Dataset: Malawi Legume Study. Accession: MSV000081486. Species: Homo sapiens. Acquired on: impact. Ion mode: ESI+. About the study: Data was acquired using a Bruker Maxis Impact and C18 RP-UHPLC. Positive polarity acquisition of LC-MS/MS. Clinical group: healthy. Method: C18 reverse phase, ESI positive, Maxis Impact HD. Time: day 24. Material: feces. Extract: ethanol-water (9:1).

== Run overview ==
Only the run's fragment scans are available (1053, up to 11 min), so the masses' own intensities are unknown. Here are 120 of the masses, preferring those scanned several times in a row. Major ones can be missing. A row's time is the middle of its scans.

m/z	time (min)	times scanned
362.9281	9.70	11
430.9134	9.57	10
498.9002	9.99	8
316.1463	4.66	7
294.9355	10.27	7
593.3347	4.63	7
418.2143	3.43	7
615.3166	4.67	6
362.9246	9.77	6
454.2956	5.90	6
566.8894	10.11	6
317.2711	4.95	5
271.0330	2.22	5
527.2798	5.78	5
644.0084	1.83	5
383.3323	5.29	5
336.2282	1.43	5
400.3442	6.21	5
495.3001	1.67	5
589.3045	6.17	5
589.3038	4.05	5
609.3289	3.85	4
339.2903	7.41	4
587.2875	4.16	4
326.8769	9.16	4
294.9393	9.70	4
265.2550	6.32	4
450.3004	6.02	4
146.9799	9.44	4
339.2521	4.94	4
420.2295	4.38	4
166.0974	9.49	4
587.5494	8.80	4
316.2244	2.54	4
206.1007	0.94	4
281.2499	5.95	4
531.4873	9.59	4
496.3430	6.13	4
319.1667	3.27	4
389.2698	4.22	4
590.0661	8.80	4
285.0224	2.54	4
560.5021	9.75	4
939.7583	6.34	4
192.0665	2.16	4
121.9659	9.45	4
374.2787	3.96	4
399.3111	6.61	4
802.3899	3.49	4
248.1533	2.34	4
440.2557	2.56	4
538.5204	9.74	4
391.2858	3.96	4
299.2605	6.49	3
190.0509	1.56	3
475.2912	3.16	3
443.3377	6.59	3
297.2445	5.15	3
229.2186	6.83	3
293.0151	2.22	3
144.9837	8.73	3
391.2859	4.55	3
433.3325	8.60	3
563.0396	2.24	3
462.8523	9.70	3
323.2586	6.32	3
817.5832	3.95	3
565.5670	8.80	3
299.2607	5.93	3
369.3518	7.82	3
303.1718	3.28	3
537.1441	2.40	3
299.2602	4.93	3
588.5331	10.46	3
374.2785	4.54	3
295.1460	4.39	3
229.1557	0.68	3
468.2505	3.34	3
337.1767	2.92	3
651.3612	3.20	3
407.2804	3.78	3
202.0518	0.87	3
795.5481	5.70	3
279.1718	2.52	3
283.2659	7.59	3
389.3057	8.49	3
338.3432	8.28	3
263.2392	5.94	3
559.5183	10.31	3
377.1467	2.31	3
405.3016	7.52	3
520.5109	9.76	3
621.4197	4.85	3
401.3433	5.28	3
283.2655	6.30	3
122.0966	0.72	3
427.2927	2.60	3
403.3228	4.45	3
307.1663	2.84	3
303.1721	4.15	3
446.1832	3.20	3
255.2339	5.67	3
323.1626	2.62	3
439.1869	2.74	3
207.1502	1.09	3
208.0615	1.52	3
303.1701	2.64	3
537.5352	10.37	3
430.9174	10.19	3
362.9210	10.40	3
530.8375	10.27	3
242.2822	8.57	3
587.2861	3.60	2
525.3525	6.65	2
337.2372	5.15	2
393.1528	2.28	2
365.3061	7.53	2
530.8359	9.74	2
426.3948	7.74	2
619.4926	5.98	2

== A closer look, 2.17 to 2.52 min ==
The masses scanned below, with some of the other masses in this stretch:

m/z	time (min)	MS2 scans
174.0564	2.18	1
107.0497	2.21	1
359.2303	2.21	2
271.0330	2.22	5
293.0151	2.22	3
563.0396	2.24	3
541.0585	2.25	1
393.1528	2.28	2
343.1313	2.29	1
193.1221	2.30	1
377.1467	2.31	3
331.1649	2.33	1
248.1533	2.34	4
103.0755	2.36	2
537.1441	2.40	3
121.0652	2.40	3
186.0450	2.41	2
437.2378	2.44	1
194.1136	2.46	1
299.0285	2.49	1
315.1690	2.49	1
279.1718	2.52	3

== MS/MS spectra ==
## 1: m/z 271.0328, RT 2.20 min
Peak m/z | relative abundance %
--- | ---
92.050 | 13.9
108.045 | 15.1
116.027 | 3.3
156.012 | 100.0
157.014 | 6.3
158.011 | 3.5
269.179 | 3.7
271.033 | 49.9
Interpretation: Putatively sulfamethizole (C9H10N4O2S2, [M+H]+): Cc1nnc(NS(=O)(=O)c2ccc(N)cc2)s1 Isomers are not excluded.
Fragment ions: 271.033 = C9H11N4O2S2+ (precursor) | 156.012 = C6H6NO2S+ (piece *S(=O)(=O)c1ccc(N)cc1) | 116.027 = C3H6N3S+ loss of C6H5NO2S | 108.045 = C6H6NO+ loss of C3H5N3OS2 | 92.050 = C6H6N+ (piece *c1ccc(N)cc1)

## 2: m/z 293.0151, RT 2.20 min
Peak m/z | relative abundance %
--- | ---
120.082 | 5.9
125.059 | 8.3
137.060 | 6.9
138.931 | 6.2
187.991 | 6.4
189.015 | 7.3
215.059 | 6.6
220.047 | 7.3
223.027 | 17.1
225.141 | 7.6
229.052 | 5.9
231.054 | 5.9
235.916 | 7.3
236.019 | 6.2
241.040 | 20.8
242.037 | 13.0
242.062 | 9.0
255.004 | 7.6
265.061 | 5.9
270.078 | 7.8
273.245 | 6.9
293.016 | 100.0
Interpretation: Comes out with scan 1, and together they fit one molecule, C9H10N4O2S2, as [M+H]+ there and [M+Na]+ here. So this ion is probably C9H10N4NaO2S2+.

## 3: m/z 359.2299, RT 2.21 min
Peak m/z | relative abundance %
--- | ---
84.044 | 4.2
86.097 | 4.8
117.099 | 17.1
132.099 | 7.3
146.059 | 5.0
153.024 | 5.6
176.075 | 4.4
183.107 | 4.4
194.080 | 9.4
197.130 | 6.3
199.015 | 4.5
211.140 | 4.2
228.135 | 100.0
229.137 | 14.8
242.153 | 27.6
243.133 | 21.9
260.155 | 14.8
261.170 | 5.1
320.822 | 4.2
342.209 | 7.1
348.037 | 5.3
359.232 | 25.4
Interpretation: Best ion formula, uncertain: C16H31N4O5+. (p = 0.59).
Fragment ions: 359.232 = C16H31N4O5+ (precursor) | 243.133 = C11H19N2O4+ loss of C5H12N2O | 228.135 = C10H18N3O3+ loss of C6H13NO2 | 211.140 = C6H19N4O4+ loss of C10H12O | 197.130 = C10H17N2O2+ loss of C6H14N2O3 | 194.080 = C10H12NO3+ | 86.097 = C5H12N+ | 84.044 = C4H6NO+
Ranked candidates for C16H30N4O5 [M+H]+: Val-Gln-Ile, CCC(C)C(NC(=O)C(CCC(N)=O)NC(=O)C(N)C(C)C)C(=O)O 0.19 | Val-Gln-Leu, CC(C)CC(NC(=O)C(CCC(N)=O)NC(=O)C(N)C(C)C)C(=O)O 0.11 | something else 0.70

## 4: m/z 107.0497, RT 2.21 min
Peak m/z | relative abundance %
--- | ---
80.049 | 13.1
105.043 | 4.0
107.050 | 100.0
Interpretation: Ion formula C7H7O+; adduct and structure open. A better scan would help confirm this.

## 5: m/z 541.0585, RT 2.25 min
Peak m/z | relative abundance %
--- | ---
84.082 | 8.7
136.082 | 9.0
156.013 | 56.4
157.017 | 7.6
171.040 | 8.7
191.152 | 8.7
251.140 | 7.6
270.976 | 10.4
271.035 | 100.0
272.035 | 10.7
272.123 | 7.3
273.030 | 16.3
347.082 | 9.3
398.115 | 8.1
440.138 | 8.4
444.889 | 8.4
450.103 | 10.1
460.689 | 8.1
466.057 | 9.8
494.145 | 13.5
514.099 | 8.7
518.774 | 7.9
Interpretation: Comes out with scan 1, and the two masses fit one molecule, C9H10N4O2S2, as [M+H]+ there and [2M+H]+ here. From this scan alone: The ion at 271.035 would be the monomer if this is a proton-bound dimer. Small ions: 84.082 C5H10N+.

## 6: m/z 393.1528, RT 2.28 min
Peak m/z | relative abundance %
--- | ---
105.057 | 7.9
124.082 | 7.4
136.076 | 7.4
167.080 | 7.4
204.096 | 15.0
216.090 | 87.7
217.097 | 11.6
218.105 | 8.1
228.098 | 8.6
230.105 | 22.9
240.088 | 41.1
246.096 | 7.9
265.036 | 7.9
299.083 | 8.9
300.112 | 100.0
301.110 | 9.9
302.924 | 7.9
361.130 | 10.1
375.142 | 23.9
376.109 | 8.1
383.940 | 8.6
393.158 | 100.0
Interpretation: Losses from the precursor: H2O to 375.142.

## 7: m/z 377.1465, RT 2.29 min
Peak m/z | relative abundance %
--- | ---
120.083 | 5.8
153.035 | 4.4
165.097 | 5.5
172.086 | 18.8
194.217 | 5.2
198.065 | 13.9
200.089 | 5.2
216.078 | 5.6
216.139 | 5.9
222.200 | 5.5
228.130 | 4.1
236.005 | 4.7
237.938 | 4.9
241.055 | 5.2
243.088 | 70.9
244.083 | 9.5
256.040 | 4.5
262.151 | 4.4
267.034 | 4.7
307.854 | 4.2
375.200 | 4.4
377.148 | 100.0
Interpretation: Tentatively Riboflavin, Cc1cc2nc3c(=O)[nH]c(=O)nc-3n(CC(O)C(O)C(O)CO)c2cc1C (C17H20N4O6, [M+H]+). (p = 0.58). Likely class: Pteridines and derivatives.
Fragment ions: 377.148 = C17H21N4O6+ (precursor) | 267.034 = C9H7N4O6+ loss of C8H14 | 244.083 = C10H14NO6+ loss of C7H7N3 | 216.139 = C14H18NO+ loss of C3H3N3O5 | 216.078 = C11H10N3O2+ loss of C6H11NO4 | 200.089 = C4H14N3O6+ loss of C13H7N | 198.065 = C11H8N3O+ loss of C6H13NO5 | 172.086 = C10H10N3+
Ranked candidates for C17H20N4O6 [M+H]+: Riboflavin, Cc1cc2nc3c(=O)[nH]c(=O)nc-3n(CC(O)C(O)C(O)CO)c2cc1C 0.58 | Cc1ccc2c(nc3c(=O)[nH]c(=O)nc-3n2CC(O)C(O)C(O)CO)c1C 0.11 | Cc1cc2nc3c(=O)n(O)c(=O)nc-3n(CC(O)C(O)CCO)c2cc1C (in silico) 0.03 | something else 0.28

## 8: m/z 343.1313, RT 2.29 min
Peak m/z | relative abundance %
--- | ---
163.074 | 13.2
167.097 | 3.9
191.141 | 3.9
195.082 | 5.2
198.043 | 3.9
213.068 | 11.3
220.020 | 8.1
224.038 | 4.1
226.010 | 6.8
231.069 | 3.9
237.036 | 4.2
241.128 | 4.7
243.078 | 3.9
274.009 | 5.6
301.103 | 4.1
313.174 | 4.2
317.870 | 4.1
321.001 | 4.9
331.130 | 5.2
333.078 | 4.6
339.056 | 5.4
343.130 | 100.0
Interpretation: Best ion formula, uncertain: C18H19N2O5+. A better scan would help confirm this.

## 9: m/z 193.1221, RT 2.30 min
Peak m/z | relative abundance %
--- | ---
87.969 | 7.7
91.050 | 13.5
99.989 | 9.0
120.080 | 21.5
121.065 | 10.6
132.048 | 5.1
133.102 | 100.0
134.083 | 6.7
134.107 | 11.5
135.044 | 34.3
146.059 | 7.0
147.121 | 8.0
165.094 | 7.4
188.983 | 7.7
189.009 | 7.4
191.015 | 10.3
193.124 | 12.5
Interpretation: Losses from the precursor: C2H4O2 to 133.102. Small ions: 133.102 C10H13+. Tentative formulas, best first: C12H17O2+ 0.24.

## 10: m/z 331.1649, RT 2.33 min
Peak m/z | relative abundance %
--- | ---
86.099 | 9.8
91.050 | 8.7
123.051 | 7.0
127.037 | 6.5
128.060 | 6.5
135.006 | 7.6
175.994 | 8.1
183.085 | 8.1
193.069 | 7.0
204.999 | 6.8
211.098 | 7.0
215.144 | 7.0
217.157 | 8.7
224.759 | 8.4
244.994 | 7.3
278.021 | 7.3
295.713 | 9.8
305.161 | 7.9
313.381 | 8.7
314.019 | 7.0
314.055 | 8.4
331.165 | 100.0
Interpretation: Best ion formula, uncertain: C18H23N2O4+. A better scan would help confirm this.

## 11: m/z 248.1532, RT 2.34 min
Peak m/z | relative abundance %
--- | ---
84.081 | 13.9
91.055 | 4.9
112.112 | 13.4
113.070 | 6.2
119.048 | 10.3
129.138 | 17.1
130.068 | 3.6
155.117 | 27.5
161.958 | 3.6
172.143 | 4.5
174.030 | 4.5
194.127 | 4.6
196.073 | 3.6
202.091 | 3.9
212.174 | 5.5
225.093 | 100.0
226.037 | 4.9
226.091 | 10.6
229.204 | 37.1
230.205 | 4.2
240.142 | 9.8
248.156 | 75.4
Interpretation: Small ions: 129.138 C7H17N2+, 112.112 C7H14N+, 84.081 C5H10N+.

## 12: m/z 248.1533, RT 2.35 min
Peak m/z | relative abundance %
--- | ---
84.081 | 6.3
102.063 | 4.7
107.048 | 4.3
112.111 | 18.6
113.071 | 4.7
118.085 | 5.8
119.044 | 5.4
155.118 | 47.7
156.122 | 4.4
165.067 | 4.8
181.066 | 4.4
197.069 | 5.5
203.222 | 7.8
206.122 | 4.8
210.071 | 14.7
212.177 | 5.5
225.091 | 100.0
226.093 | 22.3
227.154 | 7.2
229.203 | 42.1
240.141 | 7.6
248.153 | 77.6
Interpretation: Small ions: 112.111 C7H14N+, 84.081 C5H10N+.

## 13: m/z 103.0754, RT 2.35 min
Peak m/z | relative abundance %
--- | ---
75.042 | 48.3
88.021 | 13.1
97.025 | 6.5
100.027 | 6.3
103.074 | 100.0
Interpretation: Best ion formula, uncertain: C5H11O2+. A better scan would help confirm this.

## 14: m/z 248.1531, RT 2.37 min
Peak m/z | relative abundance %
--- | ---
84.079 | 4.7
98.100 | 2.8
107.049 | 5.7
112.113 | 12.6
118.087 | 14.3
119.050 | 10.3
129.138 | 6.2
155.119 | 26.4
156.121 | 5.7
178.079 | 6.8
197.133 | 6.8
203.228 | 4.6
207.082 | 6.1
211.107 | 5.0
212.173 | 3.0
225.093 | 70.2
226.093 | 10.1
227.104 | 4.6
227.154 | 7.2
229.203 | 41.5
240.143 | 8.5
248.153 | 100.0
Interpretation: Small ions: 155.119 C8H15N2O+, 129.138 C7H17N2+, 112.113 C7H14N+.

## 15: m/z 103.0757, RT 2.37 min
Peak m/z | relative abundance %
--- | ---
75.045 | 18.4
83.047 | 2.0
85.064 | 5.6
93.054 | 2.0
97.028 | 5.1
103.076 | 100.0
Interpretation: Likely formula C5H10O2 ([M+H]+, ion C5H11O2+). A better scan would help confirm this. (p = 0.85).
Fragment ions: 103.076 = C5H11O2+ (precursor) | 85.064 = C5H9O+ loss of H2O | 75.045 = C3H7O2+ loss of C2H4
Ranked candidates for C5H10O2 [M+H]+: Methyl butyrate, CCCC(=O)OC 0.30 | Ethyl propionate, CCOC(=O)CC 0.17 | 3-ethoxyprop-1-en-2-ol, C=C(O)COCC 0.05 | 2-methoxybut-3-en-2-ol, C=CC(C)(O)OC 0.03 | something else 0.45

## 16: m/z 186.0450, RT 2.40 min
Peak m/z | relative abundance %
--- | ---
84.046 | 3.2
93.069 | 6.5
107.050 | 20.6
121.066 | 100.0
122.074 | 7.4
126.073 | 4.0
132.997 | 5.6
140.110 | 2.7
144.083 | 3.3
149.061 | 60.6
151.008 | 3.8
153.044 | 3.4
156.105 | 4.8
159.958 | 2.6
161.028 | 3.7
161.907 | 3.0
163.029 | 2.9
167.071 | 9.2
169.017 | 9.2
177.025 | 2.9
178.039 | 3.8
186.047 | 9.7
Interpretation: Small ions: 121.066 C8H9O+, 107.050 C7H7O+.

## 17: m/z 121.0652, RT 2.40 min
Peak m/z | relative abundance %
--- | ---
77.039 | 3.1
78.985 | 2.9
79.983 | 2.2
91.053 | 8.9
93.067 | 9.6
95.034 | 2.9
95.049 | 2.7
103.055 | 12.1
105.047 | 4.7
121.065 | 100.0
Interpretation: Ion formula C8H9O+; adduct and structure open. A better scan would help confirm this.

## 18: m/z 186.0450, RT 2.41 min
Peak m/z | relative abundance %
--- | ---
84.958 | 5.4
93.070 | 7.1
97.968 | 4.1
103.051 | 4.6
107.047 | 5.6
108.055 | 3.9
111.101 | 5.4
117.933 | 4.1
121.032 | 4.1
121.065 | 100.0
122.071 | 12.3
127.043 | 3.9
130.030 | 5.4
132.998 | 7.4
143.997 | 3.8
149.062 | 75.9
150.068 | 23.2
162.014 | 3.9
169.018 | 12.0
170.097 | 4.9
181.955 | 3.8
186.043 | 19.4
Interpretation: Losses from the precursor: NH3 to 169.018.

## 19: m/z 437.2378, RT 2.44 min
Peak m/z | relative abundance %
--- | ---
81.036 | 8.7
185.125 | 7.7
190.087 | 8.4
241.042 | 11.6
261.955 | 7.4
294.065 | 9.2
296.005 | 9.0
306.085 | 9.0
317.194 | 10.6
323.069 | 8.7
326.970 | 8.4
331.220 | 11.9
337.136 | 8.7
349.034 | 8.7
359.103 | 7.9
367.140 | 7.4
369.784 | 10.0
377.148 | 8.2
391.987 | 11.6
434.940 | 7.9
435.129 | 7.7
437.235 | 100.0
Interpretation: Best ion formula, uncertain: C18H38NaO10+. This ion alone may not settle the call.

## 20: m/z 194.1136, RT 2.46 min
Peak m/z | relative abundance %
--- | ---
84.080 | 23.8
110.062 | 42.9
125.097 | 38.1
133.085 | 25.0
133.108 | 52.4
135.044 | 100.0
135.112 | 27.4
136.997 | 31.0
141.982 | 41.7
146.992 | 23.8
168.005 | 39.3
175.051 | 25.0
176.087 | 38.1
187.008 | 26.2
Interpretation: Small ions: 135.112 C5H15N2O2+, 84.080 C5H10N+. Commonly read as 84.080 (lysine or pipecolate immonium), though other structures fit.

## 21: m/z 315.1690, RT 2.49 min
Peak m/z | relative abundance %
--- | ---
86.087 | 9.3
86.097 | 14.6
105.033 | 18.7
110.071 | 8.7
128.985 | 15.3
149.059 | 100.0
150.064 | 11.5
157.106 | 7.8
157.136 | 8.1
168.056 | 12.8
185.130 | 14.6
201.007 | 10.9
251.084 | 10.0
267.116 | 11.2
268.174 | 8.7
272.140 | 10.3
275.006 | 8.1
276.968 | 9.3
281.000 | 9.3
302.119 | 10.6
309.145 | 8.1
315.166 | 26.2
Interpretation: Likely formula C18H22N2O3 ([M+H]+, ion C18H23N2O3+). A better scan would help confirm this. (p = 0.77).
Fragment ions: 149.059 = C9H9O2+ loss of C9H14N2O | 105.033 = C7H5O+ | 86.097 = C5H12N+

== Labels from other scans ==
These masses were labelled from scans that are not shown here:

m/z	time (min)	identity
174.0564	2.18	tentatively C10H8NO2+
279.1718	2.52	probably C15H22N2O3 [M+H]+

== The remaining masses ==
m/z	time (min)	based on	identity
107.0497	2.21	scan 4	probably C7H7O+
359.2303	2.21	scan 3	tentatively C16H31N4O5+
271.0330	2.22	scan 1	putatively sulfamethizole, C9H10N4O2S2 [M+H]+, often an added standard
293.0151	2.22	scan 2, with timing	probably [M+Na]+ of the molecule that gives 271.0330 (putatively sulfamethizole), often an added standard
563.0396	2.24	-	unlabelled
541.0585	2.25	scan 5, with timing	probably [2M+H]+ of the molecule that gives 271.0330 (putatively sulfamethizole), often an added standard
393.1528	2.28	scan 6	unlabelled
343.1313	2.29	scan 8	tentatively C18H19N2O5+
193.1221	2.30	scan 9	unlabelled
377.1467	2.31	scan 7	tentatively Riboflavin, C17H20N4O6 [M+H]+
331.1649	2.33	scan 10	tentatively C18H23N2O4+
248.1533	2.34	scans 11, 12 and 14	unlabelled
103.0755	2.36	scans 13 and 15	probably C5H10O2 [M+H]+
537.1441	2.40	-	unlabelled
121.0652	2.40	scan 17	probably C8H9O+
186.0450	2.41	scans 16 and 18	unlabelled
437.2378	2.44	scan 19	tentatively C18H38NaO10+
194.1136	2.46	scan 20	unlabelled
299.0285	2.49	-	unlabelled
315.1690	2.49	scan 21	probably C18H22N2O3 [M+H]+

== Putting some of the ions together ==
- At 2.22 min, 3 masses probably come from one molecule, putatively sulfamethizole (C9H10N4O2S2), often an added standard: 271.0330 [M+H]+, 293.0151 [M+Na]+ and 541.0585 [2M+H]+.